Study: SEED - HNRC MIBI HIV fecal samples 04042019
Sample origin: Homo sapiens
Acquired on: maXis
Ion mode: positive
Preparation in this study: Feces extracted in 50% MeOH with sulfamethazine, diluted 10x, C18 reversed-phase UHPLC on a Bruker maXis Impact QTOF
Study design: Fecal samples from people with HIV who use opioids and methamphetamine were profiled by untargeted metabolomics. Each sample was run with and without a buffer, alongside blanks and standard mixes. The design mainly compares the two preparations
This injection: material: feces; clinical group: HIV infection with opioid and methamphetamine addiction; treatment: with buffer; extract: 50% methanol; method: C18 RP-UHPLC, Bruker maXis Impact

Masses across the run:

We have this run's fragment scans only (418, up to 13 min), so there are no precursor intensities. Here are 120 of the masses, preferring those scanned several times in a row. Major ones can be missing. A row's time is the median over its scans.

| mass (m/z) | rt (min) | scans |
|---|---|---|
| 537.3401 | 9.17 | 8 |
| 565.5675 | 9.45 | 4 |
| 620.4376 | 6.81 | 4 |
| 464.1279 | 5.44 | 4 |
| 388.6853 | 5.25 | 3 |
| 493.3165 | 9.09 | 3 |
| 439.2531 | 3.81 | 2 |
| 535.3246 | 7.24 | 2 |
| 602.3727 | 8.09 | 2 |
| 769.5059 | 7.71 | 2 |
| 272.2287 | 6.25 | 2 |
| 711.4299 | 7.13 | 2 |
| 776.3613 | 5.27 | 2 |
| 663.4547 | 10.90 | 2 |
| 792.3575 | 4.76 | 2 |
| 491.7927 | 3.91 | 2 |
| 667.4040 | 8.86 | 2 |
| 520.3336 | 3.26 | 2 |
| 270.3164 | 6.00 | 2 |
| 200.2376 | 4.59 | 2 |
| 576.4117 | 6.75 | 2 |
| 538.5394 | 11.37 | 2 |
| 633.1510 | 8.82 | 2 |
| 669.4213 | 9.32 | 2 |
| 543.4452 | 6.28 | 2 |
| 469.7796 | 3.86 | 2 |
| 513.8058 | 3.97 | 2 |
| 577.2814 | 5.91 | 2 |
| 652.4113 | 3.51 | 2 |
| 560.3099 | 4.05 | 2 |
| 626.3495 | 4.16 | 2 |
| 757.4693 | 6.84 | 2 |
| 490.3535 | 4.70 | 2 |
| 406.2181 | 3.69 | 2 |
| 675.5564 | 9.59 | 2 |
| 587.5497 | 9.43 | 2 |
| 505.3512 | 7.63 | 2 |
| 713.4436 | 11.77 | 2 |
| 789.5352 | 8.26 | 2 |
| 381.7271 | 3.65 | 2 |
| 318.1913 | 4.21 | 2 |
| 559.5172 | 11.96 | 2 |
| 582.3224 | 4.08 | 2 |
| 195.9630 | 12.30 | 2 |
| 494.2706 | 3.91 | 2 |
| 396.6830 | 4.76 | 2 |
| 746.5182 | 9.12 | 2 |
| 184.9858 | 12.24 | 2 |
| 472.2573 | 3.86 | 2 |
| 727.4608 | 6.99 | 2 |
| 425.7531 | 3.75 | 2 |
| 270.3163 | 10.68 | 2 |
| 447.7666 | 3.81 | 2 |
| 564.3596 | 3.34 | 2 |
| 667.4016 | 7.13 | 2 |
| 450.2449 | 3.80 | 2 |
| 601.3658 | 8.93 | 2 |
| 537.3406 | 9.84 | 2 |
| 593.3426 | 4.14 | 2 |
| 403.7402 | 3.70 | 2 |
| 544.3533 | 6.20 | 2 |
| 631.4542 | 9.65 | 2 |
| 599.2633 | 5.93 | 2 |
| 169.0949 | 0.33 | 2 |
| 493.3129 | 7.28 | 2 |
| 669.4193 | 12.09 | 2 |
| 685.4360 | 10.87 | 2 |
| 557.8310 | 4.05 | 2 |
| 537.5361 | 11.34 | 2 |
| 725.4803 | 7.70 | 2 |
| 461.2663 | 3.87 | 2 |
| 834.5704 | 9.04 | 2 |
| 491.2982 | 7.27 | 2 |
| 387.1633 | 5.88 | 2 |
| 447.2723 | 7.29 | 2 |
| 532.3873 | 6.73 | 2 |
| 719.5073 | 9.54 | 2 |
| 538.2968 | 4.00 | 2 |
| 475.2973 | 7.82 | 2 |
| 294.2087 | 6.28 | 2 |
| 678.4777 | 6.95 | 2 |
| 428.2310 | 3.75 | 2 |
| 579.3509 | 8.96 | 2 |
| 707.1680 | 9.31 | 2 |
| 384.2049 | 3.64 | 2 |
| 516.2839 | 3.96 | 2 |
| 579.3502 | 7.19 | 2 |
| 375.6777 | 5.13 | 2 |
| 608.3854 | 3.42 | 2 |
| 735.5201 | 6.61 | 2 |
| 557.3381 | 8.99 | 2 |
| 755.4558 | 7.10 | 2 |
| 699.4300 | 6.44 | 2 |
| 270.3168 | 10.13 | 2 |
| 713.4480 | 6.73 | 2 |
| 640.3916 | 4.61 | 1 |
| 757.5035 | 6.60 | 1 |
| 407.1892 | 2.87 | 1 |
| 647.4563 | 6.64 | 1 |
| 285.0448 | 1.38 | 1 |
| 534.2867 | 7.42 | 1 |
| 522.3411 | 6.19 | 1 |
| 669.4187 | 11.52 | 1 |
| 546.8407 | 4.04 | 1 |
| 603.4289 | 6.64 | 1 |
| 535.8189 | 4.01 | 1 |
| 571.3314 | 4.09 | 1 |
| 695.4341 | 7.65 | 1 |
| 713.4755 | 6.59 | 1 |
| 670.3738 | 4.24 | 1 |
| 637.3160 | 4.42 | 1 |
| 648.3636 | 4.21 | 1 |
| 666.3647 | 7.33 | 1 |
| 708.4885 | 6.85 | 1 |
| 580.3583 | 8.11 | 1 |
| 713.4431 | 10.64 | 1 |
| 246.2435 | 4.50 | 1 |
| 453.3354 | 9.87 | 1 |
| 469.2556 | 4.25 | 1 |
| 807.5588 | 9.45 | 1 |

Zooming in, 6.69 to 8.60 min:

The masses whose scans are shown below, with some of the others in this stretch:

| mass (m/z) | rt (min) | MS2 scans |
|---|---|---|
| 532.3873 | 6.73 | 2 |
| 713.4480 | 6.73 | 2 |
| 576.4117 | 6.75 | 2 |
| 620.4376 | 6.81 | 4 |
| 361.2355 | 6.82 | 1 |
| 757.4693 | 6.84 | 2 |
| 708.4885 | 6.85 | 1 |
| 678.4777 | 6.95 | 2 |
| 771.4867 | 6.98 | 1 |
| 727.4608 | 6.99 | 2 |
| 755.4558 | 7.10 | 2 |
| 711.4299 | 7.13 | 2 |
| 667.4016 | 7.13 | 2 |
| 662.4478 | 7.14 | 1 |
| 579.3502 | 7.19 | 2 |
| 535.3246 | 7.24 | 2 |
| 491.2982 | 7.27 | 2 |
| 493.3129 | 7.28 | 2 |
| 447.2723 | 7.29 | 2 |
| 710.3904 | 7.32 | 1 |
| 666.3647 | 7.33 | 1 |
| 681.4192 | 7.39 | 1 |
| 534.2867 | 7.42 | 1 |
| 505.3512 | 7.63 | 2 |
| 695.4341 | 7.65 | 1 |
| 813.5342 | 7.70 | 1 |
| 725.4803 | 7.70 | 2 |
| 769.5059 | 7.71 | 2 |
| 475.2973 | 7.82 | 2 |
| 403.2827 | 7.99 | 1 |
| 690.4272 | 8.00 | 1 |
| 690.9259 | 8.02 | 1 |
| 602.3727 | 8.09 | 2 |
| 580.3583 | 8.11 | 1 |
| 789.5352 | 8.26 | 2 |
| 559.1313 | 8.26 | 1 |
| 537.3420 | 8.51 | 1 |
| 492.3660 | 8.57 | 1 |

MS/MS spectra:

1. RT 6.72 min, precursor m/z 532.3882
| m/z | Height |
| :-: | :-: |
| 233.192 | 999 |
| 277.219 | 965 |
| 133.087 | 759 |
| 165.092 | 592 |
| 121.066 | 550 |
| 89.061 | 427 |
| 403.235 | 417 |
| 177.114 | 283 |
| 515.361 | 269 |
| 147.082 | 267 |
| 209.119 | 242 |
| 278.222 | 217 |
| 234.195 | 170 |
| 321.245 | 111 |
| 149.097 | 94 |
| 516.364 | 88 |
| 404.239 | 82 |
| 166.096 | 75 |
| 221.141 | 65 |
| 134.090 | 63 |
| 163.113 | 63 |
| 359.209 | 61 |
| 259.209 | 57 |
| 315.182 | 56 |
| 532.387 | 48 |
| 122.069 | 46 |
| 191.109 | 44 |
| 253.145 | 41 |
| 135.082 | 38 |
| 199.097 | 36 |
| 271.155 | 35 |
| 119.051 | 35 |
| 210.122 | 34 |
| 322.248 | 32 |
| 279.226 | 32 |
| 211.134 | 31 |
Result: Tentative composition C28H54NO8+. This scan alone may not settle the call.

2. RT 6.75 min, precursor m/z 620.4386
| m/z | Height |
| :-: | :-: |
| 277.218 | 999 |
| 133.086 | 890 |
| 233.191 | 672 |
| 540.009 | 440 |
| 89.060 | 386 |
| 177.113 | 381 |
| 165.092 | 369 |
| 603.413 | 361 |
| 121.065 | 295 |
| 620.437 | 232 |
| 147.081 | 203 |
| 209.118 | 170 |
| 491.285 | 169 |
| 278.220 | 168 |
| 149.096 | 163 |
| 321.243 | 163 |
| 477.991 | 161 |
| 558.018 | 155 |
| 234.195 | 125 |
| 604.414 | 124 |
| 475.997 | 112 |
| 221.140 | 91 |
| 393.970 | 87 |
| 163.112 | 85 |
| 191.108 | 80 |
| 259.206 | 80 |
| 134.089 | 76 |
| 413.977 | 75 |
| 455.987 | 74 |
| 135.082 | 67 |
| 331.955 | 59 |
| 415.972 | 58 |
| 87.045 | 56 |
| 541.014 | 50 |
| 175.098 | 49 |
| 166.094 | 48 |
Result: Tentatively Igepal CA, CC(C)(C)CC(C)(C)c1ccc(OCCOCCOCCOCCOCCOCCOCCOCCOCCO)cc1 (C32H58O10, [M+NH4]+). Confidence 0.51. Class: Benzene and substituted derivatives.
Structure candidates for C32H58O10 [M+NH4]+, most likely first:
- 51% Igepal CA, CC(C)(C)CC(C)(C)c1ccc(OCCOCCOCCOCCOCCOCCOCCOCCOCCO)cc1
- 13% CCCCCCCCc1ccc(OCCOCCOCCOCCOCCOCCOCCOCCOCCO)cc1
- 4% CC(C)CCCCCc1ccc(OCCOCCOCCOCCOCCOCCOCCOCCOCCO)cc1
- 32% other
Peak assignments:
- 87.045 C4H7O2+
- 89.060 C4H9O2+
- 121.065 C8H9O+
- 147.081 C10H11O+
- 149.096 C10H13O+
- 163.112 C11H15O+
- 165.092 C10H13O2+
- 177.113 C8H17O4+
- 209.118 C12H17O3+
- 221.140 C10H21O5+
- 233.191 C16H25O+
- 259.206 C18H27O+
- 277.218 C18H29O2+
- 321.243 C20H33O3+
- 491.285 C24H43O10+ loss of C8H19N
- 603.413 C32H59O10+ loss of NH3
- 620.437 C32H62NO10+ (precursor)

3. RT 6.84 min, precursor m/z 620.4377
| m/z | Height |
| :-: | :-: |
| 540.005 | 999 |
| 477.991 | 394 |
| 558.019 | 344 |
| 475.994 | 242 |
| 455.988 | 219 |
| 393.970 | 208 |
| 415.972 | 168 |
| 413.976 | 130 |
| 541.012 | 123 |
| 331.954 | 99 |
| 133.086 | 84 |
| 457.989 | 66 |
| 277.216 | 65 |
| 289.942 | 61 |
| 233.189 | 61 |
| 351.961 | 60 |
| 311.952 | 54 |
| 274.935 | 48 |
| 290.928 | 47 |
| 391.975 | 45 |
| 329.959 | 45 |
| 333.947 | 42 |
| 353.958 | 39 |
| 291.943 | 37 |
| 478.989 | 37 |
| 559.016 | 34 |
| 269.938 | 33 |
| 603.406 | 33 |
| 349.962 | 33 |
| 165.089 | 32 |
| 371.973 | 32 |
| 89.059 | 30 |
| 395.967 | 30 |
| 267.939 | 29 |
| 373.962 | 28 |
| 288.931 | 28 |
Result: The ion is C32H62NO10+. This scan alone may not settle the call. Some main peaks are unassigned, so the spectrum may be mixed.

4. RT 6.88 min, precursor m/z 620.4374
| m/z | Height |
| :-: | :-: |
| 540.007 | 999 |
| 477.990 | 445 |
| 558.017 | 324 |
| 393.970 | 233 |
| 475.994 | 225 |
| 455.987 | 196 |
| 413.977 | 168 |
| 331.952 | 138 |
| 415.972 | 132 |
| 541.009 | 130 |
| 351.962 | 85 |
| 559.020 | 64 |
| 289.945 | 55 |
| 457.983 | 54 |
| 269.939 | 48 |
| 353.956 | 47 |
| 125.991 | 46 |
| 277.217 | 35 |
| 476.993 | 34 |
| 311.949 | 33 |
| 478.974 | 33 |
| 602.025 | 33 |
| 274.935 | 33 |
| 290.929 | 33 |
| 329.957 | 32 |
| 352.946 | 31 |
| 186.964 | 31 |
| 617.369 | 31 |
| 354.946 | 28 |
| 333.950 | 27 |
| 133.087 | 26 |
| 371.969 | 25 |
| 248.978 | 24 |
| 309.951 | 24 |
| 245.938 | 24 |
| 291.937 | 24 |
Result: The ion is C32H62NO10+. This scan alone may not settle the call. Some main peaks are unassigned, so the spectrum may be mixed.

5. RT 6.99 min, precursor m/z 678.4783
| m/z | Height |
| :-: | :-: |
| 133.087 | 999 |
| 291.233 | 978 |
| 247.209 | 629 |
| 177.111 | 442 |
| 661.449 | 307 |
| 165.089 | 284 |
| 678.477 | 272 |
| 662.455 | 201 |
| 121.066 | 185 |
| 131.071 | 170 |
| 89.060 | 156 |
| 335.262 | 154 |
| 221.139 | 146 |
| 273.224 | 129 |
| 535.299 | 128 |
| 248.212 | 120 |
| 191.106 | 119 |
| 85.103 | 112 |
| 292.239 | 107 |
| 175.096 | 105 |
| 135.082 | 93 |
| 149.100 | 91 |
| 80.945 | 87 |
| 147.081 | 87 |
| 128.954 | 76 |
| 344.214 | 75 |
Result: [M+NH4]+ of C35H64O11; a weak lead is CCCCCCCCCc1ccc(OCCOCCOCCOCCOCCOCCOCCOCCOCCOCCO)cc1 or something close to it. Confidence 0.50.
Structure candidates for C35H64O11 [M+NH4]+, most likely first:
- 27% CCCCCCCCCc1ccc(OCCOCCOCCOCCOCCOCCOCCOCCOCCOCCO)cc1
- 16% CCCCCCC(C)(C)c1ccc(OCCOCCOCCOCCOCCOCCOCCOCCOCCOCCO)cc1
- 4% CC(C)CC(C)CC(C)c1ccc(OCCOCCOCCOCCOCCOCCOCCOCCOCCOCCO)cc1
- 53% other
Peak assignments:
- 89.060 C4H9O2+
- 121.066 C8H9O+
- 131.071 C6H11O3+
- 147.081 C10H11O+
- 175.096 C8H15O4+
- 177.111 C8H17O4+
- 191.106 C12H15O2+
- 221.139 C10H21O5+
- 291.233 C19H31O2+
- 661.449 C35H65O11+ loss of NH3
- 678.477 C35H68NO11+ (precursor)

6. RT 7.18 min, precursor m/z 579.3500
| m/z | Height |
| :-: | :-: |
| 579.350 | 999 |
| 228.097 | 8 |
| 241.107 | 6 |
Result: Ion C30H52NaO9+, likely [M+Na]+ of C30H52O9; structure open. This ion alone may not settle the call. Confidence 0.88.
Peak assignments:
- 241.107 C12H17O5+
- 579.350 C30H52NaO9+ (precursor)

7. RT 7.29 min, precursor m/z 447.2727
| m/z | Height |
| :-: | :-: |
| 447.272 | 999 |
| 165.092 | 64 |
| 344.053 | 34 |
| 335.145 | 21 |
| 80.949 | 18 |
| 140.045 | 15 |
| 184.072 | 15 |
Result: Ion C24H40NaO6+, likely [M+Na]+ of C24H40O6; structure open. This scan alone may not settle the call. Confidence 0.77.
Peak assignments:
- 165.092 C10H13O2+
- 335.145 C16H24NaO6+ loss of C8H16
- 447.272 C24H40NaO6+ (precursor)

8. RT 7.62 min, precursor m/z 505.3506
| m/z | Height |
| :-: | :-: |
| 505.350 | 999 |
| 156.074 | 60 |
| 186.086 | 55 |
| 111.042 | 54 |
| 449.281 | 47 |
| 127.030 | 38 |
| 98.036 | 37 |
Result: Tentative composition C28H50NaO6+. This scan alone may not settle the call. Confidence 0.72.
Peak assignments:
- 111.042 C4H8NaO2+
- 505.350 C28H50NaO6+ (precursor)

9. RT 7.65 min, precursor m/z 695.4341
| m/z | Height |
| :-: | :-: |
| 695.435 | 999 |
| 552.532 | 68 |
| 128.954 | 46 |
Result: The ion is C36H64NaO11+. This ion alone may not settle the call.

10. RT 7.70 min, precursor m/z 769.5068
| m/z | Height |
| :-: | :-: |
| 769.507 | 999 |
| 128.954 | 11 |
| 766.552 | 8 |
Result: The ion is C40H74NaO12+. This ion alone may not settle the call.

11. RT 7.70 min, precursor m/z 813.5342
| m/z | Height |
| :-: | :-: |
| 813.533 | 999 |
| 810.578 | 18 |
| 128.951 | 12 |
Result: Tentative composition C42H78NaO13+. This ion alone may not settle the call.

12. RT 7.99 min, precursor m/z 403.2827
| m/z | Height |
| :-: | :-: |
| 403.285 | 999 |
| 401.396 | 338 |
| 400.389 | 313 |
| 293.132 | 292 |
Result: Tentative composition C23H40NaO4+. This scan alone may not settle the call.

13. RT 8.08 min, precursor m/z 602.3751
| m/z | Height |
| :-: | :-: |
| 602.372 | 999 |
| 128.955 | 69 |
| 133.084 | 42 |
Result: Tentative composition C27H56NO13+. This scan alone may not settle the call.

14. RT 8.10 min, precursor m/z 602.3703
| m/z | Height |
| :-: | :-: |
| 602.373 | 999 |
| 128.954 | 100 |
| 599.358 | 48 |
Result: Tentative composition C27H56NO13+. This scan alone may not settle the call.

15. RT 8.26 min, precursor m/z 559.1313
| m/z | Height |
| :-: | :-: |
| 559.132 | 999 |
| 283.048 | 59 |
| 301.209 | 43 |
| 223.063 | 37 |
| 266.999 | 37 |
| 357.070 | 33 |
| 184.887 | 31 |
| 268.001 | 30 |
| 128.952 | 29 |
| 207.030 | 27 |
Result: Likely siloxane background ion. This scan alone may not settle the call. Confidence 0.93.

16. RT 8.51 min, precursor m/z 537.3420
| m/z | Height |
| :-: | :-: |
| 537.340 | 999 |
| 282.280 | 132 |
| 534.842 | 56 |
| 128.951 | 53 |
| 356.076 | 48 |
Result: Tentative composition C28H50NaO8+. This ion alone may not settle the call.

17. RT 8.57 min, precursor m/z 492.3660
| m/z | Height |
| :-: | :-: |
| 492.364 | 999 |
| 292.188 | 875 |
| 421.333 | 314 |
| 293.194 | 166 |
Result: Ion C27H51NNaO5+, likely [M+Na]+ of C27H51NO5; structure open. Confidence 0.79. Class: Carboxylic acids and derivatives.
Peak assignments:
- 292.188 C15H27NNaO3+
- 421.333 C26H45O4+
- 492.364 C27H51NNaO5+ (precursor)

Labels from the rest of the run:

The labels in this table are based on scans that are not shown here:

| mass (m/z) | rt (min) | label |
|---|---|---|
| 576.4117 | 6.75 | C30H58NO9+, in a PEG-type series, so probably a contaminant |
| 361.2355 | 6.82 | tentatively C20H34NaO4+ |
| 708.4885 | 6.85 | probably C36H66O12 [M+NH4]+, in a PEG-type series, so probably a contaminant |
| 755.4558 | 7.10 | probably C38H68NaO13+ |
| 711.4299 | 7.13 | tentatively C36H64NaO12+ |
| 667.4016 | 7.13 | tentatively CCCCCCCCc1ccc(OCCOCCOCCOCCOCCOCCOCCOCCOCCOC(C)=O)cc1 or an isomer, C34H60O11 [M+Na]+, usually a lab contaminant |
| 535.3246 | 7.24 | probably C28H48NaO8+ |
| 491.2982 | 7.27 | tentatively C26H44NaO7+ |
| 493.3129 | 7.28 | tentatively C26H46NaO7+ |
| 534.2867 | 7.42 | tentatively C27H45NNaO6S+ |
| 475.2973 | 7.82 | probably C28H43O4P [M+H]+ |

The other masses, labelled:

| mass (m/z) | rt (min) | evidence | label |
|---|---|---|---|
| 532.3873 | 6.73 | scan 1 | tentatively C28H54NO8+, in a PEG-type series, so probably a contaminant |
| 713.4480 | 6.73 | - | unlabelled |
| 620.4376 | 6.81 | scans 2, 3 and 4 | tentatively Igepal CA, C32H58O10 [M+NH4]+, usually a lab contaminant |
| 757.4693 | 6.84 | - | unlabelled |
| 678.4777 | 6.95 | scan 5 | tentatively CCCCCCCCCc1ccc(OCCOCCOCCOCCOCCOCCOCCOCCOCCOCCO)cc1 or an isomer, C35H64O11 [M+NH4]+, usually a lab contaminant |
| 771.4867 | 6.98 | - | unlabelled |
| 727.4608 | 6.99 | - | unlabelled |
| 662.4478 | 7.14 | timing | probably [M+NH4]+ of the molecule that gives 667.4016 (C34H60O11), usually a lab contaminant |
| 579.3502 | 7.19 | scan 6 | probably C30H52O9 [M+Na]+ |
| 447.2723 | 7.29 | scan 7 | probably C24H40O6 [M+Na]+ |
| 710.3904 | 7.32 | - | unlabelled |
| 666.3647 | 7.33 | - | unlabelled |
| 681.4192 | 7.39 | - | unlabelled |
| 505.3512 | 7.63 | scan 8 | tentatively C28H50NaO6+ |
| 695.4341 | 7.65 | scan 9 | probably C36H64NaO11+ |
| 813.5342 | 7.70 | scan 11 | tentatively C42H78NaO13+ |
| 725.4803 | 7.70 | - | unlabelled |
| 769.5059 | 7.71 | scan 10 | probably C40H74NaO12+ |
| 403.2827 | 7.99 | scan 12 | tentatively C23H40NaO4+ |
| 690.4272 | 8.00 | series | likely a PEG-type polymer or detergent, one of a series 44.026 Da apart in neutral mass |
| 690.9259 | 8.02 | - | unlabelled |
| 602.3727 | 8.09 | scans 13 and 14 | tentatively C27H56NO13+ |
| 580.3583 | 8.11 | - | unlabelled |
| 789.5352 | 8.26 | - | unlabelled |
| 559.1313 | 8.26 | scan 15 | probably a siloxane background ion |
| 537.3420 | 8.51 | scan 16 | tentatively C28H50NaO8+ |
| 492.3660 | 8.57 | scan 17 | probably C27H51NO5 [M+Na]+ |

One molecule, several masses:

- At 7.13 min, 2 masses probably come from one molecule, tentatively CCCCCCCCc1ccc(OCCOCCOCCOCCOCCOCCOCCOCCOCCOC(C)=O)cc1 or an isomer (C34H60O11), usually a lab contaminant: 667.4016 [M+Na]+ and 662.4478 [M+NH4]+.